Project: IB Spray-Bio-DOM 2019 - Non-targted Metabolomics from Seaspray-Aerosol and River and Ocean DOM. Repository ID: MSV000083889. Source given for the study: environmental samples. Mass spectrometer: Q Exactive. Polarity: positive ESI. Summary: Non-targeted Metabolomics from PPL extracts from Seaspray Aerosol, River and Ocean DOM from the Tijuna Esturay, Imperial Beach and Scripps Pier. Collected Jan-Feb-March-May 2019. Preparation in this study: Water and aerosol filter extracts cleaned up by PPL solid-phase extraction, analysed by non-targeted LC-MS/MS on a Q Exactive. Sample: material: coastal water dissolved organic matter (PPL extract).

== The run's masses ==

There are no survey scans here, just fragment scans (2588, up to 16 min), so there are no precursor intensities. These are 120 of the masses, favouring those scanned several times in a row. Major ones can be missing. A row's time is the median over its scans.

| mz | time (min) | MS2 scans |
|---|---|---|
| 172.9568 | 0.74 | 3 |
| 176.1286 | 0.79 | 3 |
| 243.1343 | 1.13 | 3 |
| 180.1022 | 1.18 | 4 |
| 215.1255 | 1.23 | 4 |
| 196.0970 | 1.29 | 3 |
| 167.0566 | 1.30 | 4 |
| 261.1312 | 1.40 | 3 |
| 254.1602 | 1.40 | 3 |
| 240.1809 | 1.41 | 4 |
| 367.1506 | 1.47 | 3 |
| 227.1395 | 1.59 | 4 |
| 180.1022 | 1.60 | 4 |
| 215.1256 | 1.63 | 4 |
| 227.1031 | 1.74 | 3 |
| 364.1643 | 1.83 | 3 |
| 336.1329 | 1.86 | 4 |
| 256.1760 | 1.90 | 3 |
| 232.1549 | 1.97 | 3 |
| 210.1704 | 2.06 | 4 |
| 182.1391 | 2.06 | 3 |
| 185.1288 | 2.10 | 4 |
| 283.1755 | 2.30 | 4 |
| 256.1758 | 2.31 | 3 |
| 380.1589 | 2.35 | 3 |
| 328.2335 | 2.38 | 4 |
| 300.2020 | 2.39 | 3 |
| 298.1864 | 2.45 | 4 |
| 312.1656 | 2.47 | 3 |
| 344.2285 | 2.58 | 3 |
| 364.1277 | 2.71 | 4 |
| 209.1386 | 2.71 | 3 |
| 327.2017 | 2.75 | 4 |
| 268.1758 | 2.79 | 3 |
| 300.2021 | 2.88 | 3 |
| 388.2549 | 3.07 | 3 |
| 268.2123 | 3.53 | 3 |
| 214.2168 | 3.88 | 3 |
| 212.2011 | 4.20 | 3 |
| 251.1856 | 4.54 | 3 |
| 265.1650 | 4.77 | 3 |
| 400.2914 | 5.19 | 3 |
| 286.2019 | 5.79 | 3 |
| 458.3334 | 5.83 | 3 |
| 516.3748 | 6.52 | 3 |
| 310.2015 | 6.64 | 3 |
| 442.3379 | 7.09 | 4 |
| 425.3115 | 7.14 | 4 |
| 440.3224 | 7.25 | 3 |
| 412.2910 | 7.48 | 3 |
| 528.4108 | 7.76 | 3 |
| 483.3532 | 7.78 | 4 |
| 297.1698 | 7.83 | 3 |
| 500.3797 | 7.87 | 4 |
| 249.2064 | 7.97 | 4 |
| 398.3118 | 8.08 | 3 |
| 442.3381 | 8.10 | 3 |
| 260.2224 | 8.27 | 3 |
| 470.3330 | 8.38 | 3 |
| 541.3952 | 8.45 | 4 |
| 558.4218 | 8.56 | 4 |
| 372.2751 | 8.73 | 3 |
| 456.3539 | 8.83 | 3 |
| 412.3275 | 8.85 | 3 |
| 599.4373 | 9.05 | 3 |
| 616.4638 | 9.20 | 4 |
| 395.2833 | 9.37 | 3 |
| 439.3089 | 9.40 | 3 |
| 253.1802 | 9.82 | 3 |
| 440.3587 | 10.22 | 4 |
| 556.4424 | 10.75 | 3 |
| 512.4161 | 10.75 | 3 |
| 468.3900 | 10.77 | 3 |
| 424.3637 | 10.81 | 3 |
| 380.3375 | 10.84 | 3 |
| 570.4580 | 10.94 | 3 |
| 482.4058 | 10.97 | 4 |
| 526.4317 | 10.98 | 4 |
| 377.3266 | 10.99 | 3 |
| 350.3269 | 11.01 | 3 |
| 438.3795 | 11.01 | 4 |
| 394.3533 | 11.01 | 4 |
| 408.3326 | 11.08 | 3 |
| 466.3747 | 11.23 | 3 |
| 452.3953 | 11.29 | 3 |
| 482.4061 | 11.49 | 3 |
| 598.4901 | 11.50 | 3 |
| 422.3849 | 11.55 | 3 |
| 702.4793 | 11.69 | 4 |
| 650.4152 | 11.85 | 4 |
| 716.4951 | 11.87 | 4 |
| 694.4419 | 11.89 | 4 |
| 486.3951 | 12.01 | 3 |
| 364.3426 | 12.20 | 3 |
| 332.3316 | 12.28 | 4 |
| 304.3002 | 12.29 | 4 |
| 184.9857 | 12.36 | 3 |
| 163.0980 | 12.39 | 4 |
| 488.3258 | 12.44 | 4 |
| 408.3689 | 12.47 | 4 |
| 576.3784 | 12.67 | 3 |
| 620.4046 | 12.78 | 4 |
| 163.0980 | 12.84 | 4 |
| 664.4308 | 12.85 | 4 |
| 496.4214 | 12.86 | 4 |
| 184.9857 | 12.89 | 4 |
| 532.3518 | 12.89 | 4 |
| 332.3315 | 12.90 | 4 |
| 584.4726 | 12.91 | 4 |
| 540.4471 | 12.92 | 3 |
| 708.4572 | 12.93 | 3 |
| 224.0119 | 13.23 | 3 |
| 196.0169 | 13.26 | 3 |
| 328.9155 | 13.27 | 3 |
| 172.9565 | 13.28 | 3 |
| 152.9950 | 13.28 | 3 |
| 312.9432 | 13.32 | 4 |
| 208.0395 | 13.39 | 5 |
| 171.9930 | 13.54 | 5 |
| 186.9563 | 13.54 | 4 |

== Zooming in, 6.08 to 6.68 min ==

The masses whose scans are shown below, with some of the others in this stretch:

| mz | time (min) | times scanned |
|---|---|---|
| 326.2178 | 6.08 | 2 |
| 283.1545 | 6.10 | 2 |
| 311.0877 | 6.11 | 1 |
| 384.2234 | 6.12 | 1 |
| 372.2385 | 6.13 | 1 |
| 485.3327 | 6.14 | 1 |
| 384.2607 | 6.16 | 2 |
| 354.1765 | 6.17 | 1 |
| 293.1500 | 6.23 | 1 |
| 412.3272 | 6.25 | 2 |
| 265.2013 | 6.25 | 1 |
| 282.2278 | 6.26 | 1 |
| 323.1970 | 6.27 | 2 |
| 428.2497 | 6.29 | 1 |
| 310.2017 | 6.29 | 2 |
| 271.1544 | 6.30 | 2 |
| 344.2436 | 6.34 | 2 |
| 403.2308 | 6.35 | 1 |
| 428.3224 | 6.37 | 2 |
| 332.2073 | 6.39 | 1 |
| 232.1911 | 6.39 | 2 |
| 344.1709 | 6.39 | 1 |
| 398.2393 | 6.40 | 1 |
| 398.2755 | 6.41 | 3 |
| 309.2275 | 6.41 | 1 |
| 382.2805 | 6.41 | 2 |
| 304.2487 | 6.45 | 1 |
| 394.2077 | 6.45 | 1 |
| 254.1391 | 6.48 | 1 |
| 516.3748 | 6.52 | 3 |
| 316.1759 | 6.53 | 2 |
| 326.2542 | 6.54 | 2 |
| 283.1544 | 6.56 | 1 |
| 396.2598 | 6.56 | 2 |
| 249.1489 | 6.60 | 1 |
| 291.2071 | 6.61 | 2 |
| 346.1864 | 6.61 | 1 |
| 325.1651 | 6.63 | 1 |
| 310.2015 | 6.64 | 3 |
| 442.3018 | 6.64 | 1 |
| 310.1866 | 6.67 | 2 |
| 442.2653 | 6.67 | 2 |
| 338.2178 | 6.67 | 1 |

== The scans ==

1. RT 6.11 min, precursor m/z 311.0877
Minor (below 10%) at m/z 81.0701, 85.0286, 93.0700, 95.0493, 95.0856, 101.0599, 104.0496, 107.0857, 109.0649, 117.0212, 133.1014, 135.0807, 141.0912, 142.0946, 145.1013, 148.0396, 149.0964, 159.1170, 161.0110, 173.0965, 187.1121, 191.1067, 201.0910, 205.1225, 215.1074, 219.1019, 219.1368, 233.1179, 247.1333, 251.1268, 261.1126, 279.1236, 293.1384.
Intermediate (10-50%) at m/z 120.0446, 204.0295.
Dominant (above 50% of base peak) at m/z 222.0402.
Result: Best ion formula, uncertain: C13H15N2O7+.
Fragment ions: 85.0286 C4H5O2+; 95.0493 C6H7O+; 101.0599 C5H9O2+; 120.0446 C7H6NO+; 204.0295 C10H6NO4+; 222.0402 C10H8NO5+ (C3H7NO2 lost)

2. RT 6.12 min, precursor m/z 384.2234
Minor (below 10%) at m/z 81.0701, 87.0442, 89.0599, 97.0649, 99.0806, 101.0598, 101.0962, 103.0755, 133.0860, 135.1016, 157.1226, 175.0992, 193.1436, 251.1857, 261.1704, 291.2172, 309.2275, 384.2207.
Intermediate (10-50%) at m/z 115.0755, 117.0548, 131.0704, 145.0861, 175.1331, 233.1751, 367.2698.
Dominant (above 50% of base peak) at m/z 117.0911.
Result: Likely formula C16H30O9 ([M+NH4]+, ion C16H34NO9+). A better scan would help confirm this.
Fragment ions: 99.0806 C6H11O+; 101.0598 C5H9O2+; 101.0962 C6H13O+; 115.0755 C6H11O2+; 117.0548 C5H9O3+; 117.0911 C6H13O2+; 131.0704 C6H11O3+; 145.0861 C7H13O3+; 175.1331 C9H19O3+; 233.1751 C12H25O4+; 251.1857 C12H27O5+; 309.2275 C15H33O6+ (CHNO3 lost); 384.2207 C16H34NO9+ precursor

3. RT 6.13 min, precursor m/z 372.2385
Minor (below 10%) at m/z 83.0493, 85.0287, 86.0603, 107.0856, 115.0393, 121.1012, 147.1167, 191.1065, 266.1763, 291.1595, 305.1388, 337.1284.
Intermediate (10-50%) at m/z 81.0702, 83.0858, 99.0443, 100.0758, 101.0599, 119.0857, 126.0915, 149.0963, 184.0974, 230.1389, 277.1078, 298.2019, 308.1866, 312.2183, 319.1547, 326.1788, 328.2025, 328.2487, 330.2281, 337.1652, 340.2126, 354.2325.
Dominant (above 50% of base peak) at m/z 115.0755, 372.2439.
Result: Formula candidates: C19H34NO6+ 0.51. Assuming C19H34NO6+: fragments: 340.2126 C18H30NO5+, 330.2281 C17H32NO5+, 328.2487 C18H34NO4+, 312.2183 C17H30NO4+, 308.1866 C17H26NO4+, 298.2019 C16H28NO4+, 291.1595 C17H23O4+, 266.1763 C15H24NO3+, 230.1389 C11H20NO4+, 191.1065 C12H15O2+, 184.0974 C9H14NO3+, 149.0963 C10H13O+, 147.1167 C11H15+, 121.1012 C9H13+, 119.0857 C9H11+, 115.0755 C6H11O2+, 115.0393 C5H7O3+, 107.0856 C8H11+, 101.0599 C5H9O2+, 99.0443 C5H7O2+, 85.0287 C4H5O2+, 83.0858 C6H11+, 83.0493 C5H7O+, 81.0702 C6H9+. Precursor loses CH4O to 340.2126, C2H2O to 330.2281, CO2 to 328.2487, C2H4O2 to 312.2183.

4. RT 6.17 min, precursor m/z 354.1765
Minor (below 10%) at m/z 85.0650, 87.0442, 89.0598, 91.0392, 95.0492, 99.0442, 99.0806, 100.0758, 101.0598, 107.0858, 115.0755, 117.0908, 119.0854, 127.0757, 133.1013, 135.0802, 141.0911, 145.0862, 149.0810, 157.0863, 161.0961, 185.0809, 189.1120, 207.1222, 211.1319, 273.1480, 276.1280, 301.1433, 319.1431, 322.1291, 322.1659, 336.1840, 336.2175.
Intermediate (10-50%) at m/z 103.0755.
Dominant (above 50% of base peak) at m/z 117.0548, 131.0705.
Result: Best ion formula, uncertain: C14H28NO9+. This ion alone may not settle the call.
Fragment ions: 103.0755 C5H11O2+; 115.0755 C6H11O2+; 117.0548 C5H9O3+; 131.0705 C6H11O3+; 141.0911 C8H13O2+; 157.0863 C8H13O3+

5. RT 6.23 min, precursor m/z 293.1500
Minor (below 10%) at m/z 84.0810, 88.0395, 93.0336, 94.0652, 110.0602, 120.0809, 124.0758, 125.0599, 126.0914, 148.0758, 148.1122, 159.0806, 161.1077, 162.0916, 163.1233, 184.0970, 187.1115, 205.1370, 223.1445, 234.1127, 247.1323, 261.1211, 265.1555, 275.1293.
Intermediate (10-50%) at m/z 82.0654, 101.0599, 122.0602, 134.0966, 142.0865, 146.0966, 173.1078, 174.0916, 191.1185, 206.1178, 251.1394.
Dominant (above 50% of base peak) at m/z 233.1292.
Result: Best ion formula, uncertain: C15H21N2O4+.
Fragment ions: 82.0654 C5H8N+; 84.0810 C5H10N+; 88.0395 C3H6NO2+; 93.0336 C6H5O+; 94.0652 C6H8N+; 101.0599 C5H9O2+; 120.0809 C8H10N+; 122.0602 C7H8NO+; 125.0599 C7H9O2+; 134.0966 C9H12N+; 142.0865 C7H12NO2+; 146.0966 C10H12N+; 148.0758 C9H10NO+; 148.1122 C10H14N+; 162.0916 C10H12NO+; 163.1233 C10H15N2+; 173.1078 C11H13N2+; 174.0916 C11H12NO+; 191.1185 C11H15N2O+; 206.1178 C12H16NO2+ (C3H5NO2 lost); 233.1292 C13H17N2O2+ (C2H4O2 lost); 251.1394 C13H19N2O3+ (C2H2O lost); 265.1555 C14H21N2O3+ (CO lost)

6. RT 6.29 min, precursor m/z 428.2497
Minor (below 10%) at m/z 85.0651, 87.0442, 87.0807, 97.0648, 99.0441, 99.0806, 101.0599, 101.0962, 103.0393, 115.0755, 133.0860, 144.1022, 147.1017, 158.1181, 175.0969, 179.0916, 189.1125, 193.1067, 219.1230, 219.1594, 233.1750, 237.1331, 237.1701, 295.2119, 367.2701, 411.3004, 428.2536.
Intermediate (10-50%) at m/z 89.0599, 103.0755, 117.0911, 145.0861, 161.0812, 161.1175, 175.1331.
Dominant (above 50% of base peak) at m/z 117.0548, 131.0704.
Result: Likely formula C18H34O10 ([M+NH4]+, ion C18H38NO10+).
Structure candidates for C18H34O10 [M+NH4]+, most likely first: CCOC(=O)COCCOCCOCCOCCOCCOCC(=O)OCC 0.23; COC(=O)CCOCCOCCOCCOCCOCCOCCC(=O)OC 0.08; O=CCOCCOCCOCCOCCOCCOCCOCCOCC=O 0.06; CCOC(=O)CCOCCOCCOCCOCCOCCOCC(=O)OC 0.03; other 0.60
Fragment ions: 87.0442 C4H7O2+; 89.0599 C4H9O2+; 101.0599 C5H9O2+; 103.0755 C5H11O2+; 115.0755 C6H11O2+; 117.0548 C5H9O3+; 117.0911 C6H13O2+; 131.0704 C6H11O3+; 133.0860 C6H13O3+; 145.0861 C7H13O3+; 161.0812 C7H13O4+; 161.1175 C8H17O3+; 175.0969 C8H15O4+; 175.1331 C9H19O3+; 219.1594 C11H23O4+; 428.2536 C18H38NO10+ precursor

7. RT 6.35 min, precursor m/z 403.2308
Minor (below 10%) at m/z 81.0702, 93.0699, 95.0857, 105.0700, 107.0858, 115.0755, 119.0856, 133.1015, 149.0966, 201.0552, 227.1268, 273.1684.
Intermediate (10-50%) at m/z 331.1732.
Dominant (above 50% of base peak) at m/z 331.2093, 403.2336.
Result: Formula candidates: C24H35O3S+ 0.33.

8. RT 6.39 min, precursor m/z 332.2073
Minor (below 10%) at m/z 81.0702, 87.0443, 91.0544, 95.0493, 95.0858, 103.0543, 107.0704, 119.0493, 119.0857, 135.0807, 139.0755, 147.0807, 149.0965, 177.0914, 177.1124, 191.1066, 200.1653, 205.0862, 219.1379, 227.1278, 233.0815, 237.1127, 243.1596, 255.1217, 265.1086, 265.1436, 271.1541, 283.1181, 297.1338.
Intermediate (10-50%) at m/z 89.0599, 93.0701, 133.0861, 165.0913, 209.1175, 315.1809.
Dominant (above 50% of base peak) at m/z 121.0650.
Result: [M+NH4]+ of C16H26O6, probably 2-[2-[2-[2-(2-phenoxyethoxy)ethoxy]ethoxy]ethoxy]ethanol, OCCOCCOCCOCCOCCOc1ccccc1. Class: Phenol ethers.
Structure candidates for C16H26O6 [M+NH4]+, most likely first: 2-[2-[2-[2-(2-phenoxyethoxy)ethoxy]ethoxy]ethoxy]ethanol, OCCOCCOCCOCCOCCOc1ccccc1 0.76; other 0.24
Fragment ions: 89.0599 C4H9O2+; 91.0544 C7H7+; 93.0701 C7H9+; 121.0650 C8H9O+; 133.0861 C6H13O3+; 147.0807 C10H11O+; 165.0913 C10H13O2+; 177.1124 C8H17O4+; 243.1596 C13H23O4+ (C3H7NO2 lost); 315.1809 C16H27O6+ (NH3 lost)

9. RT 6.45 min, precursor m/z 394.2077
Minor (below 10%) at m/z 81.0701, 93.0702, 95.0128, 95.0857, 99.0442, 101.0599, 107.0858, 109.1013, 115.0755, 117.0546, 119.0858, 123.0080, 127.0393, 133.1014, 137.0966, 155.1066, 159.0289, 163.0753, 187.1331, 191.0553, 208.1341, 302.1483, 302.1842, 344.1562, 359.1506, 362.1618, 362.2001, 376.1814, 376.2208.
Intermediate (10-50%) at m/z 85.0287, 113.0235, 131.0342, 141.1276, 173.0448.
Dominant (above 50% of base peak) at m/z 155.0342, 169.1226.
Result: Best ion formula, uncertain: C17H32NO9+.
Fragment ions: 85.0287 C4H5O2+; 95.0128 C5H3O2+; 109.1013 C8H13+; 113.0235 C5H5O3+; 115.0755 C6H11O2+; 119.0858 C9H11+; 127.0393 C6H7O3+; 131.0342 C5H7O4+; 133.1014 C10H13+; 137.0966 C9H13O+; 141.1276 C9H17O+; 155.0342 C7H7O4+; 155.1066 C9H15O2+; 159.0289 C6H7O5+; 169.1226 C10H17O2+; 173.0448 C7H9O5+; 187.1331 C10H19O3+; 191.0553 C7H11O6+; 208.1341 C12H18NO2+

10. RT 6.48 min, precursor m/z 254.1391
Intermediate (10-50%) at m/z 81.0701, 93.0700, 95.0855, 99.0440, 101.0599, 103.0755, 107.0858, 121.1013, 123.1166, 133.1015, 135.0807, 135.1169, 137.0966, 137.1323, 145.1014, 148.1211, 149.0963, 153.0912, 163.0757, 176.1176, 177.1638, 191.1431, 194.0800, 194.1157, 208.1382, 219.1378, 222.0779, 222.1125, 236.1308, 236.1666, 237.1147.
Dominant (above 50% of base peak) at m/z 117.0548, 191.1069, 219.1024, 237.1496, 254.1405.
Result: The ion is C13H20NO4+.
Fragment ions: 81.0701 C6H9+; 93.0700 C7H9+; 95.0855 C7H11+; 99.0440 C5H7O2+; 101.0599 C5H9O2+; 103.0755 C5H11O2+; 107.0858 C8H11+; 117.0548 C5H9O3+; 121.1013 C9H13+; 123.1166 C9H15+; 133.1015 C10H13+; 135.0807 C9H11O+; 135.1169 C10H15+; 137.0966 C9H13O+; 137.1323 C10H17+; 145.1014 C11H13+; 149.0963 C10H13O+; 153.0912 C9H13O2+; 163.0757 C10H11O2+ (C3H9NO2 lost); 191.1069 C12H15O2+ (CH5NO2 lost); 219.1024 C13H15O3+ (H2O + NH3 lost); 222.1125 C12H16NO3+ (CH4O lost); 254.1405 C13H20NO4+ precursor

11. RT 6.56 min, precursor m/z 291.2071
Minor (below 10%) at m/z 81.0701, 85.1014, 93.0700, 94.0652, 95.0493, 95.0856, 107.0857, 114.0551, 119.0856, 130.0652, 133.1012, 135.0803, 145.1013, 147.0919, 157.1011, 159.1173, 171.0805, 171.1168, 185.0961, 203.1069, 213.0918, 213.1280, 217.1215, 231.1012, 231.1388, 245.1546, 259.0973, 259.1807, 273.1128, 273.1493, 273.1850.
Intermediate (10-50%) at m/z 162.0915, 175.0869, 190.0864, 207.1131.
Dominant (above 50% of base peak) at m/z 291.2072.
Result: Likely formula C17H26N2O2 ([M+H]+, ion C17H27N2O2+).
Fragment ions: 85.1014 C6H13+; 94.0652 C6H8N+; 130.0652 C9H8N+; 162.0915 C10H12NO+; 175.0869 C10H11N2O+; 190.0864 C11H12NO2+; 207.1131 C11H15N2O2+ (C6H12 lost); 291.2072 C17H27N2O2+ precursor

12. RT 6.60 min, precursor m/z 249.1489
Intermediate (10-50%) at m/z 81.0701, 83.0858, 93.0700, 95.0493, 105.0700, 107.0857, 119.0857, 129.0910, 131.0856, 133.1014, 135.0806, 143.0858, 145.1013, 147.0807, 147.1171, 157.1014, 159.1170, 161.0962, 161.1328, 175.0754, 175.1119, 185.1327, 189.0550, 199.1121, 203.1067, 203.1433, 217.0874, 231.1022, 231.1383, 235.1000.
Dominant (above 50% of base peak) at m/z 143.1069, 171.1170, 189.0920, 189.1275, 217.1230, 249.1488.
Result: The ion is C15H21O3+.
Fragment ions: 81.0701 C6H9+; 83.0858 C6H11+; 93.0700 C7H9+; 95.0493 C6H7O+; 105.0700 C8H9+; 107.0857 C8H11+; 119.0857 C9H11+; 129.0910 C7H13O2+; 131.0856 C10H11+; 133.1014 C10H13+; 135.0806 C9H11O+; 143.0858 C11H11+; 143.1069 C8H15O2+; 145.1013 C11H13+; 147.0807 C10H11O+; 147.1171 C11H15+; 157.1014 C12H13+ (C3H8O3 lost); 159.1170 C12H15+ (C3H6O3 lost); 161.0962 C11H13O+ (C4H8O2 lost); 161.1328 C12H17+ (C3H4O3 lost); 171.1170 C13H15+ (C2H6O3 lost); 175.0754 C11H11O2+ (C4H10O lost); 175.1119 C12H15O+ (C3H6O2 lost); 185.1327 C14H17+ (CH2O2 + H2O lost); 189.0920 C12H13O2+ (C3H8O lost); 189.1275 C13H17O+ (C2H4O2 lost); 199.1121 C14H15O+; 203.1067 C13H15O2+ (C2H6O lost); 203.1433 C14H19O+ (CH2O2 lost); 217.1230 C14H17O2+ (CH4O lost); 231.1383 C15H19O2+ (H2O lost); 249.1488 C15H21O3+ precursor

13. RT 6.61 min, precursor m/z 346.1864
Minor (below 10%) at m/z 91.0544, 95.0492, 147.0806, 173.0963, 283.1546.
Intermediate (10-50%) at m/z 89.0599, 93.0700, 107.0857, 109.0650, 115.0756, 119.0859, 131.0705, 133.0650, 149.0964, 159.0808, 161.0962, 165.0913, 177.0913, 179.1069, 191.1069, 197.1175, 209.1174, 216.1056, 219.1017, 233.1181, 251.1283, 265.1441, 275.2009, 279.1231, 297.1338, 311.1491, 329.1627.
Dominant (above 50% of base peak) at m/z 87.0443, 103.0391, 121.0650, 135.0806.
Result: Likely formula C16H24O7 ([M+NH4]+, ion C16H28NO7+).
Structure candidates for C16H24O7 [M+NH4]+, most likely first: O=C(O)COCCOCCOCCOCCOc1ccccc1 0.22; other 0.78
Fragment ions: 87.0443 C4H7O2+; 89.0599 C4H9O2+; 91.0544 C7H7+; 93.0700 C7H9+; 95.0492 C6H7O+; 103.0391 C4H7O3+; 107.0857 C8H11+; 109.0650 C7H9O+; 115.0756 C6H11O2+; 119.0859 C9H11+; 121.0650 C8H9O+; 131.0705 C6H11O3+; 133.0650 C9H9O+; 135.0806 C9H11O+; 147.0806 C10H11O+; 149.0964 C10H13O+; 159.0808 C11H11O+; 161.0962 C11H13O+; 165.0913 C10H13O2+; 173.0963 C12H13O+; 177.0913 C11H13O2+; 179.1069 C11H15O2+; 197.1175 C11H17O3+; 209.1174 C12H17O3+; 219.1017 C13H15O3+; 233.1181 C14H17O3+; 251.1283 C14H19O4+; 265.1441 C15H21O4+; 279.1231 C15H19O5+; 283.1546 C15H23O5+ (CH5NO2 lost); 297.1338 C15H21O6+; 311.1491 C16H23O6+ (H2O + NH3 lost)

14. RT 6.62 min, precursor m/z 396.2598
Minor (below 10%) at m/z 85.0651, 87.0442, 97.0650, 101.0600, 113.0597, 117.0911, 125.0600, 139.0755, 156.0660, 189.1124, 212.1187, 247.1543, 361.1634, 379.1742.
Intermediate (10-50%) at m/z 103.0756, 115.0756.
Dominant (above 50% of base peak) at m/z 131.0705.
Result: Best ion formula, uncertain: C18H38NO8+.
Fragment ions: 103.0756 C5H11O2+; 115.0756 C6H11O2+; 131.0705 C6H11O3+; 189.1124 C9H17O4+

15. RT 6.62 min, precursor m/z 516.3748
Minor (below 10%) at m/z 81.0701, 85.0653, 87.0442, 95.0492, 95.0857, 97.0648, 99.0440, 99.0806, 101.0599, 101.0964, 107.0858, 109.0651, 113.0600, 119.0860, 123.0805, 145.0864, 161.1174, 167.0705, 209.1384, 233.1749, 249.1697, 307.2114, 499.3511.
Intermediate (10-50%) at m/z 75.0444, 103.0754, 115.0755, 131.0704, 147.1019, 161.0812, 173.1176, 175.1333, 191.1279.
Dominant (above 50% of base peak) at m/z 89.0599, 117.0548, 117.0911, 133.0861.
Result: Likely formula C24H50O10 ([M+NH4]+, ion C24H54NO10+). Class: Organooxygen compounds.
Fragment ions: 75.0444 C3H7O2+; 87.0442 C4H7O2+; 89.0599 C4H9O2+; 97.0648 C6H9O+; 99.0806 C6H11O+; 101.0599 C5H9O2+; 103.0754 C5H11O2+; 113.0600 C6H9O2+; 115.0755 C6H11O2+; 117.0548 C5H9O3+; 117.0911 C6H13O2+; 131.0704 C6H11O3+; 133.0861 C6H13O3+; 147.1019 C7H15O3+; 161.0812 C7H13O4+; 173.1176 C9H17O3+; 175.1333 C9H19O3+; 191.1279 C9H19O4+; 233.1749 C12H25O4+; 249.1697 C12H25O5+

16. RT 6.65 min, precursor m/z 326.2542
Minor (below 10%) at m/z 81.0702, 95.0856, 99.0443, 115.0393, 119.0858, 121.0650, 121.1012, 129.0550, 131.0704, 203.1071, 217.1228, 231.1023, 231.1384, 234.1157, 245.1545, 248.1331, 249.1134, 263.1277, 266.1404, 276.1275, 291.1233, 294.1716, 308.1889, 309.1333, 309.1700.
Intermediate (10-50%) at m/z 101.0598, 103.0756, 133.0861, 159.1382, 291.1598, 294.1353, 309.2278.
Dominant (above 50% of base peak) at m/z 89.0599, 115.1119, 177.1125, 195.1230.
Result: Likely formula C15H32O6 ([M+NH4]+, ion C15H36NO6+).
Structure candidates for C15H32O6 [M+NH4]+, most likely first: CCCCOCC(C)OCCOCCOCCOCCO 0.25; CCCCOCCCOCCOCCOCCOCCO (in silico) 0.09; other 0.66
Fragment ions: 81.0702 C6H9+; 89.0599 C4H9O2+; 95.0856 C7H11+; 99.0443 C5H7O2+; 101.0598 C5H9O2+; 103.0756 C5H11O2+; 115.0393 C5H7O3+; 115.1119 C7H15O+; 119.0858 C9H11+; 121.0650 C8H9O+; 121.1012 C9H13+; 129.0550 C6H9O3+; 131.0704 C6H11O3+; 133.0861 C6H13O3+; 159.1382 C9H19O2+; 177.1125 C8H17O4+; 195.1230 C8H19O5+; 309.2278 C15H33O6+ (NH3 lost)

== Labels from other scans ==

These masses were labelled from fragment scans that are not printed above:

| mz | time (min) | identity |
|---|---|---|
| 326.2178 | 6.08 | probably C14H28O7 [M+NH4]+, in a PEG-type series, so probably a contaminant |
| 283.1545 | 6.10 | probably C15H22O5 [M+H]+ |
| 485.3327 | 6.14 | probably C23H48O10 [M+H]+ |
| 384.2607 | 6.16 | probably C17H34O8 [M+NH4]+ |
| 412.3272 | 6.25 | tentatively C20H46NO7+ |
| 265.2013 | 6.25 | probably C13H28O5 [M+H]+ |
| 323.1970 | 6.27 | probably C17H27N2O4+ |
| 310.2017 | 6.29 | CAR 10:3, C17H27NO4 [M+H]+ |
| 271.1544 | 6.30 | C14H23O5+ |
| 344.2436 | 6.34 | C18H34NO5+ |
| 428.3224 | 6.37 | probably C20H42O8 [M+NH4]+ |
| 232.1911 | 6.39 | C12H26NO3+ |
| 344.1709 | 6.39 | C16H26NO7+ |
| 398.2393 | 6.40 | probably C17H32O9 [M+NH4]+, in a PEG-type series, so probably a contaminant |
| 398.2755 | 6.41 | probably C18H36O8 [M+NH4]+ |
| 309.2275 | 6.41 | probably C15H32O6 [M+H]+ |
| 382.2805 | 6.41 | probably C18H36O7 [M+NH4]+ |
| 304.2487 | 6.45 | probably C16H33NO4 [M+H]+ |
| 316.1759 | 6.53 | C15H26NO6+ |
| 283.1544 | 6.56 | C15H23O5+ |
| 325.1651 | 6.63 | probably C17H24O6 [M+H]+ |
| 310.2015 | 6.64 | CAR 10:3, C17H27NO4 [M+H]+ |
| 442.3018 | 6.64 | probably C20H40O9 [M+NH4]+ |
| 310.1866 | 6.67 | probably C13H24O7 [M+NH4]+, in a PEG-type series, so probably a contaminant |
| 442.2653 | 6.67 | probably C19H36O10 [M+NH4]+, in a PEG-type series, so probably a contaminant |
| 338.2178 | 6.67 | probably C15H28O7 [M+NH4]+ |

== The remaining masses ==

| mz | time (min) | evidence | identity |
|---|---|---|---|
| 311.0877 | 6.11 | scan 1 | tentatively C13H15N2O7+ |
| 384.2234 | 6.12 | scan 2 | probably C16H30O9 [M+NH4]+, in a PEG-type series, so probably a contaminant |
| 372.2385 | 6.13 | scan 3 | not assigned |
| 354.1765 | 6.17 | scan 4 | tentatively C14H28NO9+ |
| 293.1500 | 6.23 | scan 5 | tentatively C15H21N2O4+ |
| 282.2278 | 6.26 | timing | probably [M+NH4]+ of the molecule that gives 265.2013 (C13H28O5) |
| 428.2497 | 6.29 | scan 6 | probably C18H34O10 [M+NH4]+, in a PEG-type series, so probably a contaminant |
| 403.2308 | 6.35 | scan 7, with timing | probably [M+Na]+ of the molecule that gives 398.2755 (C18H36O8) |
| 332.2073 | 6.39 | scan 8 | likely 2-[2-[2-[2-(2-phenoxyethoxy)ethoxy]ethoxy]ethoxy]ethanol, C16H26O6 [M+NH4]+, usually a lab contaminant |
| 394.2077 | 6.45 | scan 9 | tentatively C17H32NO9+ |
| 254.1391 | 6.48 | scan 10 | C13H20NO4+ |
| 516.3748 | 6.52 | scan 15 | probably C24H50O10 [M+NH4]+ |
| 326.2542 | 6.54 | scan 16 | probably C15H32O6 [M+NH4]+ |
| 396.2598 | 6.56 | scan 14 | tentatively C18H38NO8+ |
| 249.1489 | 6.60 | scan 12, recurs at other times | C15H21O3+ (perhaps background, or a peak's tail) |
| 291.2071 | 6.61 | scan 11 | probably C17H26N2O2 [M+H]+ |
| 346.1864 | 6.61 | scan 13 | probably C16H24O7 [M+NH4]+ |

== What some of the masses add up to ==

- At 6.25 min, 2 masses probably come from one molecule, C13H28O5: 265.2013 [M+H]+ and 282.2278 [M+NH4]+.
- At 6.41 min, 2 masses probably come from one molecule, C18H36O8: 398.2755 [M+NH4]+ and 403.2308 [M+Na]+.